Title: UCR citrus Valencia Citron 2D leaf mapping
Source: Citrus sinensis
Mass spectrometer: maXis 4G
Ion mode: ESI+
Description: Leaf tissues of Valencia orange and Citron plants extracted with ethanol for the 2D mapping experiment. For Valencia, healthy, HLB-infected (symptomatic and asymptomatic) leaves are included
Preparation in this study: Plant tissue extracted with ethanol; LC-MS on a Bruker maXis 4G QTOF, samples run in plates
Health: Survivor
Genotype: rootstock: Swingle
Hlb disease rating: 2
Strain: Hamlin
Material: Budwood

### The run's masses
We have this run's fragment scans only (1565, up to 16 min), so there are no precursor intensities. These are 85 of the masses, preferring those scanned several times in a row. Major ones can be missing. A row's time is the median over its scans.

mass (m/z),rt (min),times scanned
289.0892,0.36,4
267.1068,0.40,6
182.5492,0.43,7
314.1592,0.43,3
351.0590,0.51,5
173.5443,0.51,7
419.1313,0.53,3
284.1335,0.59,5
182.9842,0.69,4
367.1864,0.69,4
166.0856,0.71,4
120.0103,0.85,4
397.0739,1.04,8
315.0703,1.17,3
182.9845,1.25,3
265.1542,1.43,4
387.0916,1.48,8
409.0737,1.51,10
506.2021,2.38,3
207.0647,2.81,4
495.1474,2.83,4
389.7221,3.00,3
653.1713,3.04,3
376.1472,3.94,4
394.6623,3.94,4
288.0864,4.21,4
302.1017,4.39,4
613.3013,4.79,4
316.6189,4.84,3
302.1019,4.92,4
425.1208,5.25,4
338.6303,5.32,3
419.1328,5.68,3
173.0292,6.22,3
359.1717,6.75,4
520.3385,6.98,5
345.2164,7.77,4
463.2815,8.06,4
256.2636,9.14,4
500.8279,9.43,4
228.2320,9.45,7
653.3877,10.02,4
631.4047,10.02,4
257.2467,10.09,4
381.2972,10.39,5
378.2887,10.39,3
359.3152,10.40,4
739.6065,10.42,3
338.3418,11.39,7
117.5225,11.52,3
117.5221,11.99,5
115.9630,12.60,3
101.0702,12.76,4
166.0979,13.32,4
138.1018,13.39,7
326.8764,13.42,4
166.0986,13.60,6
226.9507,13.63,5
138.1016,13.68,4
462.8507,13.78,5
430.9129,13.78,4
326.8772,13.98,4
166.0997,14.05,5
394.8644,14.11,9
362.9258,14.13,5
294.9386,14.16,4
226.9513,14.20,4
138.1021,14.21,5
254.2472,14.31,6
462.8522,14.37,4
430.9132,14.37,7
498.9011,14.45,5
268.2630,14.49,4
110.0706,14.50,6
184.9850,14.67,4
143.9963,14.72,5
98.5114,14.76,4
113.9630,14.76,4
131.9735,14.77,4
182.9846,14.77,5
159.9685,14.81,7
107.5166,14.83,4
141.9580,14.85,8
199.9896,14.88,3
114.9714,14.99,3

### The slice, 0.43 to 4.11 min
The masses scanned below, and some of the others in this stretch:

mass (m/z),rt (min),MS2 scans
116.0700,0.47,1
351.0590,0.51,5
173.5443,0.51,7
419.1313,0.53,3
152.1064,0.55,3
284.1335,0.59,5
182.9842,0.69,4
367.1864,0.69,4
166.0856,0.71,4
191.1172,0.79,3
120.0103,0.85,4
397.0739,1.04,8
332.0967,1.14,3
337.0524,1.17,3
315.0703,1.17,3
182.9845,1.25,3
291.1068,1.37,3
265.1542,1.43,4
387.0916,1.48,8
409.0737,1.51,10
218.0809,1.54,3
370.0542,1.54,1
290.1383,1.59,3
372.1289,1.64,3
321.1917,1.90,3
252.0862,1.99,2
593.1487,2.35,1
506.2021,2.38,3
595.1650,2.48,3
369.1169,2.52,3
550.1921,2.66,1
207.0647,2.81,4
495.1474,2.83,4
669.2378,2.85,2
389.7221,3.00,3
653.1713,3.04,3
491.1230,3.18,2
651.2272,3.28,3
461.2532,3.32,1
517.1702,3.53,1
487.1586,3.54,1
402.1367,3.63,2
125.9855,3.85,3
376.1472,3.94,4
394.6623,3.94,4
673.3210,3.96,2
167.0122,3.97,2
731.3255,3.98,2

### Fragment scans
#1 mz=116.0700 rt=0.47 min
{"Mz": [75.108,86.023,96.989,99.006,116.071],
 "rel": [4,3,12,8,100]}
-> Ion formula probably C5H10NO2+.

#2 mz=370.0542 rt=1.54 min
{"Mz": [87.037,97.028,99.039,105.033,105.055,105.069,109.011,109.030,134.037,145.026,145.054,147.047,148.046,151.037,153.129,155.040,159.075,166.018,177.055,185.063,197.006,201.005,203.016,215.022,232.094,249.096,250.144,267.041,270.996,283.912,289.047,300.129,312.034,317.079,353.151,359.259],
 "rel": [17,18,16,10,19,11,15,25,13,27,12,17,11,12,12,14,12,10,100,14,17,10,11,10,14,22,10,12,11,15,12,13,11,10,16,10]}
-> Ion formula probably C13H17KNO9+. Another ion of the same compound would help confirm this.
Assigned peaks:
- 249.096 C10H17O7+
- 177.055 C10H9O3+
- 153.129 C10H17O+
- 145.026 C4H10KO3+
- 134.037 C6H9KN+
- 109.030 C6H5O2+
- 105.069 C8H9+
- 105.055 C4H9O3+
- 105.033 C7H5O+
- 97.028 C5H5O2+

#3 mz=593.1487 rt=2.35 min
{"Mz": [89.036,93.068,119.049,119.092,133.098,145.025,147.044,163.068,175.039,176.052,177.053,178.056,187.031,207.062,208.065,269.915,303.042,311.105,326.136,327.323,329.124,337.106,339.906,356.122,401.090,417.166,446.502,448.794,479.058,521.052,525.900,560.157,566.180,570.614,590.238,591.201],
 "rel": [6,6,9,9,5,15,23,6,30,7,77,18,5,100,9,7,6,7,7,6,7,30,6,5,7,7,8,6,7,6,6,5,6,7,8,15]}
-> Ion formula probably C27H29O15+. Some main peaks are unassigned, so the spectrum may be mixed.

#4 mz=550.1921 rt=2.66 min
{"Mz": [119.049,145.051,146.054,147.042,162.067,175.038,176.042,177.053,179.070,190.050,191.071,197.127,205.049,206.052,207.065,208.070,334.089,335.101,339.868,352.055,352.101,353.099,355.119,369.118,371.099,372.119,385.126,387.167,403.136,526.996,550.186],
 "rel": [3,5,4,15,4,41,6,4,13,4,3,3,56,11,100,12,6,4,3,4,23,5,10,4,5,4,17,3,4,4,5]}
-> C26H32NO12+; most likely C26H31NO12 as [M+H]+. No structure assigned.
Assigned peaks:
- 550.186 precursor
- 385.126 C21H21O7+
- 371.099 C16H19O10+
- 369.118 C17H21O9+
- 355.119 C20H19O6+
- 353.099 C20H17O6+
- 352.101 C16H18NO8+
- 207.065 C11H11O4+
- 205.049 C11H9O4+
- 190.050 C10H8NO3+
- 179.070 C10H11O3+
- 177.053 C10H9O3+
- 175.038 C10H7O3+
Structure candidates for C26H31NO12 [M+H]+, most likely first:
- COc1cc(C(O)C(CO)Oc2c(OC)cc(C=CC(=O)NC(CCC(=O)O)C(=O)O)cc2OC)ccc1O (in silico) 15%
- something else 85%

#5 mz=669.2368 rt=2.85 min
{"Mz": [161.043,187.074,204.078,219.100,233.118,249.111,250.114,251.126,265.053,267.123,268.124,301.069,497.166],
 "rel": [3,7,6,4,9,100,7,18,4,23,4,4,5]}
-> C31H41O16+; most likely C31H40O16 as [M+H]+. No structure assigned. Class: Lignan glycosides.
Assigned peaks:
- 497.166 C23H29O12+
- 267.123 C14H19O5+
- 265.053 C9H13O9+
- 251.126 C14H19O4+
- 249.111 C14H17O4+
- 233.118 C14H17O3+
- 219.100 C13H15O3+
- 187.074 C12H11O2+
Structure candidates for C31H40O16 [M+H]+, most likely first:
- COc1cc(C2c3c(cc(OC)c(O)c3OC)CC(CO)C2COC2OC(COC(=O)CC(=O)O)C(O)C(O)C2O)cc(OC)c1O (in silico) 16%
- COc1cc(C2c3c(cc(OC)c(O)c3OC)CC(COC3OC(COC(=O)CC(=O)O)C(O)C(O)C3O)C2CO)cc(OC)c1O (in silico) 4%
- something else 80%

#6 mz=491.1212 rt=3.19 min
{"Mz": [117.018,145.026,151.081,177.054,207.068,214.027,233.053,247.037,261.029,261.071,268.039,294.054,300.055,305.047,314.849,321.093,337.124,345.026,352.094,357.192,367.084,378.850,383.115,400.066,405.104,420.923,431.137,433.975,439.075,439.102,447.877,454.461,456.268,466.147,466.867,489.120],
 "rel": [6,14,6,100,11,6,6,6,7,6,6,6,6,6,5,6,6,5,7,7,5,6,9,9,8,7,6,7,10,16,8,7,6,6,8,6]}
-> Ion formula probably C23H23O12+. A better scan would help confirm this.
Assigned peaks:
- 383.115 C21H19O7+
- 345.026 C16H9O9+
- 177.054 C10H9O3+
- 117.018 C4H5O4+

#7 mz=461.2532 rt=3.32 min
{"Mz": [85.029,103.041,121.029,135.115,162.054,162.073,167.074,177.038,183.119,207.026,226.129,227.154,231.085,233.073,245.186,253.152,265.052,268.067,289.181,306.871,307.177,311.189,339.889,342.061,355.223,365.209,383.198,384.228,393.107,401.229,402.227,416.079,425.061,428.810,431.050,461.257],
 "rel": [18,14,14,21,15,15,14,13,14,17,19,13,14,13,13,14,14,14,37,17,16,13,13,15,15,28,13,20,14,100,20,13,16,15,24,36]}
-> Precursor loses C2H4O2 to 401.229. By mass alone: 85.029 C4H5O2+.

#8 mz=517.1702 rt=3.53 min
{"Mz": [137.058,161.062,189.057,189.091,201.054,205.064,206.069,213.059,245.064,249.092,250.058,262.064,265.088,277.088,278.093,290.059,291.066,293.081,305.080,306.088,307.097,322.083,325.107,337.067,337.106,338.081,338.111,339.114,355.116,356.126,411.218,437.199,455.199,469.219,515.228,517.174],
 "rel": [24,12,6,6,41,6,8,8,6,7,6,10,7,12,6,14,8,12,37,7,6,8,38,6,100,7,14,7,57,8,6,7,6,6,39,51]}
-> The ion is C26H29O11+. Class: 2-arylbenzofuran flavonoids.
Assigned peaks:
- 517.174 precursor
- 355.116 C20H19O6+
- 337.106 C20H17O5+
- 325.107 C19H17O5+
- 307.097 C19H15O4+
- 305.080 C19H13O4+
- 293.081 C18H13O4+
- 291.066 C18H11O4+
- 265.088 C17H13O3+
- 249.092 C17H13O2+
- 245.064 C10H13O7+
- 213.059 C6H13O8+
- 205.064 C15H9O+
- 201.054 C12H9O3+
- 189.091 C12H13O2+

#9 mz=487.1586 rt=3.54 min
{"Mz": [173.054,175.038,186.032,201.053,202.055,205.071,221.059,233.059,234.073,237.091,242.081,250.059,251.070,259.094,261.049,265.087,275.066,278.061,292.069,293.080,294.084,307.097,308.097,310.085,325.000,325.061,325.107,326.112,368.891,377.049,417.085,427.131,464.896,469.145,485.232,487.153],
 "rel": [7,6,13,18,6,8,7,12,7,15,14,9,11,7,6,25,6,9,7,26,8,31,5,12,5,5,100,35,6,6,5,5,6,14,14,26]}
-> The ion is C25H27O10+.
Assigned peaks:
- 469.145 C25H25O9+
- 417.085 C20H17O10+
- 377.049 C17H13O10+
- 325.107 C19H17O5+
- 307.097 C19H15O4+
- 293.080 C18H13O4+
- 265.087 C17H13O3+
- 259.094 C15H15O4+
- 251.070 C16H11O3+
- 237.091 C16H13O2+
- 233.059 C16H9O2+
- 221.059 C15H9O2+
- 205.071 C8H13O6+
- 201.053 C12H9O3+
- 175.038 C10H7O3+

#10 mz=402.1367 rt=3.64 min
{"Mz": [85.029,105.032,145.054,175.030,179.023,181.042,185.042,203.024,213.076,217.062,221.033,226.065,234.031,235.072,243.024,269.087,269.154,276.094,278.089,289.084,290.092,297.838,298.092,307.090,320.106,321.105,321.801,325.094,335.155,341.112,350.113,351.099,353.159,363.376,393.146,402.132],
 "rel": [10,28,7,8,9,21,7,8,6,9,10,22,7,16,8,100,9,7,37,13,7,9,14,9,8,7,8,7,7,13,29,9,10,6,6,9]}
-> By mass alone: 85.029 C4H5O2+.

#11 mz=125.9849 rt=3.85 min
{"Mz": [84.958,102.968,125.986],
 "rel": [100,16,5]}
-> Probably not a sample metabolite as such: calcium adduct ion, CaC3H4NO2+. A better scan would help confirm this.

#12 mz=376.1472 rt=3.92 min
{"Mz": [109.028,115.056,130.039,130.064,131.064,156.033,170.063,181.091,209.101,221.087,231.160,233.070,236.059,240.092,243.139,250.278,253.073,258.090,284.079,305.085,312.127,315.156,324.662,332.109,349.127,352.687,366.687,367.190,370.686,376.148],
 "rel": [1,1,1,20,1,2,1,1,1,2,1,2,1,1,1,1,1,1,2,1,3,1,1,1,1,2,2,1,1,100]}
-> Ion formula probably C22H22N3OS+. A better scan would help confirm this.
Assigned peaks:
- 376.148 precursor
- 332.109 C21H18NOS+
- 284.079 C18H10N3O+
- 258.090 C18H12NO+
- 233.070 C15H9N2O+
- 209.101 C12H17OS+
- 170.063 C8H12NOS+
- 131.064 C5H11N2S+
- 130.064 C9H8N+
- 130.039 C7H4N3+
- 115.056 C6H11S+

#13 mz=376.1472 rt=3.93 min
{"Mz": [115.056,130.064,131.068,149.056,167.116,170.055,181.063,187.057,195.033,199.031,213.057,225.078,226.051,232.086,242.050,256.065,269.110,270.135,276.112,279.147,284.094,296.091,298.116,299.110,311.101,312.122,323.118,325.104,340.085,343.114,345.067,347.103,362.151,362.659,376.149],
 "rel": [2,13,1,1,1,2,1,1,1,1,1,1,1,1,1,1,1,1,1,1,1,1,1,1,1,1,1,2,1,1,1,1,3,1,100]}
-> Ion formula probably C22H22N3OS+. A better scan would help confirm this.
Assigned peaks:
- 376.149 precursor
- 279.147 C18H19N2O+
- 276.112 C17H14N3O+
- 269.110 C16H17N2S+
- 232.086 C15H10N3+
- 199.031 C11H7N2S+
- 187.057 C12H11S+
- 130.064 C9H8N+

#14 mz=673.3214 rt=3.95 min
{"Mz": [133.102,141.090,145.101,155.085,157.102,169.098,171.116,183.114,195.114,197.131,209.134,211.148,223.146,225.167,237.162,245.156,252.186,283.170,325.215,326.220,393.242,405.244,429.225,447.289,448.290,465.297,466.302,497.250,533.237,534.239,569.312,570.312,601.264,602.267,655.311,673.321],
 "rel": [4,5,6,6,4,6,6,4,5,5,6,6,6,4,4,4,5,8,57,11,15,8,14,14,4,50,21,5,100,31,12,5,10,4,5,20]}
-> By mass alone: 145.101 C11H13+.

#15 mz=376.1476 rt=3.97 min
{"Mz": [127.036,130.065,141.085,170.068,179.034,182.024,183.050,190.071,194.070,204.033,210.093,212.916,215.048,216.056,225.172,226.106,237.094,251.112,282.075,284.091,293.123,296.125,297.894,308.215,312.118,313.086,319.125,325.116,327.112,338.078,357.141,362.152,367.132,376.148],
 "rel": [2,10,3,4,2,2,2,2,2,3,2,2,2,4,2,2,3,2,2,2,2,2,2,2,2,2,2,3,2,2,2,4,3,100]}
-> Ion formula probably C22H22N3OS+. A better scan would help confirm this.

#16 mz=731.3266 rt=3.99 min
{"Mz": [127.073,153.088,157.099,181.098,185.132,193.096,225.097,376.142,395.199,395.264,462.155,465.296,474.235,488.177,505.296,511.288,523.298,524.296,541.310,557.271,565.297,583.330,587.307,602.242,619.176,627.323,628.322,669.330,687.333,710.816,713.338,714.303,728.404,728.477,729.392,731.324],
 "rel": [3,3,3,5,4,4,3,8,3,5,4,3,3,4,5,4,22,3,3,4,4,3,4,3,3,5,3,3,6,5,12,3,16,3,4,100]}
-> Precursor loses NH3 to 714.303, CO2 to 687.333.

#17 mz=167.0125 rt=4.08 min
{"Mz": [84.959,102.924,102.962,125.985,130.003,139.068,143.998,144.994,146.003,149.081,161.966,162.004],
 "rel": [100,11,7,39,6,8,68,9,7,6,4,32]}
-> Probably not a sample metabolite as such: calcium adduct ion, CaC5H7N2O2+. A better scan would help confirm this.

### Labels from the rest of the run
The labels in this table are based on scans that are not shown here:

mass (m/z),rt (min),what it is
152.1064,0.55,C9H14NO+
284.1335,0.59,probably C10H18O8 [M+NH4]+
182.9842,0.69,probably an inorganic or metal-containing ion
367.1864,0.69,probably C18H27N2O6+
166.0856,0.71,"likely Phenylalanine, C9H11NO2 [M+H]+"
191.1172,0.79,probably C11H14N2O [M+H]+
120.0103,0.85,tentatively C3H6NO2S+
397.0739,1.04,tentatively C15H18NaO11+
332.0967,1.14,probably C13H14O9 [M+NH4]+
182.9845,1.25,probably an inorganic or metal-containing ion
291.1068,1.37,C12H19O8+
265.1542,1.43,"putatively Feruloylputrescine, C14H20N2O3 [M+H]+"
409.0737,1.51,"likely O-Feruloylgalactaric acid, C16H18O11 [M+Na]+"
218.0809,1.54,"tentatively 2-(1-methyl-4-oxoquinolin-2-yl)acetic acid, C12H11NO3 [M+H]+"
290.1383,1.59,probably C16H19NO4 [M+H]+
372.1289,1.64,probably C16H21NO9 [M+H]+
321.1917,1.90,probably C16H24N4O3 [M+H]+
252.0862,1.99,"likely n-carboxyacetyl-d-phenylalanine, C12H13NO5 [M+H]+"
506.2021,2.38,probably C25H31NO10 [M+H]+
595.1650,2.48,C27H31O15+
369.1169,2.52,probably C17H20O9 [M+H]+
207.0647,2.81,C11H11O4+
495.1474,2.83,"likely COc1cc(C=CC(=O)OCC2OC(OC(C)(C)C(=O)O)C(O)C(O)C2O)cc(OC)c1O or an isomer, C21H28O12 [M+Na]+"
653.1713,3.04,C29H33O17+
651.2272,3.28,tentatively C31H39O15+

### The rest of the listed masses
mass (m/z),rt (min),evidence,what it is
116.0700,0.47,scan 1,tentatively C5H10NO2+
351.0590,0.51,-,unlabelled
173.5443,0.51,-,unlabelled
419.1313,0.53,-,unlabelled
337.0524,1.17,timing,probably [M+Na]+ of the molecule that gives 332.0967 (C13H14O9)
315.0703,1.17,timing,probably [M+H]+ of the molecule that gives 332.0967 (C13H14O9)
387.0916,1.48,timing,probably [M+H]+ of the molecule that gives 409.0737 (likely O-Feruloylgalactaric acid)
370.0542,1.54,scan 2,tentatively C13H17KNO9+
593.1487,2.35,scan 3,tentatively C27H29O15+ (the spectrum may be mixed)
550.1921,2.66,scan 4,probably C26H31NO12 [M+H]+
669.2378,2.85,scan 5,probably C31H40O16 [M+H]+
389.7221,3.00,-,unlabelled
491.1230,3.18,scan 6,tentatively C23H23O12+
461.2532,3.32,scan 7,unlabelled
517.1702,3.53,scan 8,C26H29O11+
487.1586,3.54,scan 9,C25H27O10+
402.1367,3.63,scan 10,unlabelled
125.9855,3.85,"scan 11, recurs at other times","probably a calcium adduct ion (perhaps background, or a peak's tail)"
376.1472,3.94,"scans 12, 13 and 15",tentatively C22H22N3OS+
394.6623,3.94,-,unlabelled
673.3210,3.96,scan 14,unlabelled
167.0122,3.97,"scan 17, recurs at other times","probably a calcium adduct ion (perhaps background, or a peak's tail)"
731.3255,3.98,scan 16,unlabelled

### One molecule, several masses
- At 1.14 min, 3 masses probably come from one molecule, C13H14O9: 332.0967 [M+NH4]+, 315.0703 [M+H]+ and 337.0524 [M+Na]+.
- At 1.51 min, 2 masses probably come from one molecule, likely O-Feruloylgalactaric acid (C16H18O11): 409.0737 [M+Na]+ and 387.0916 [M+H]+.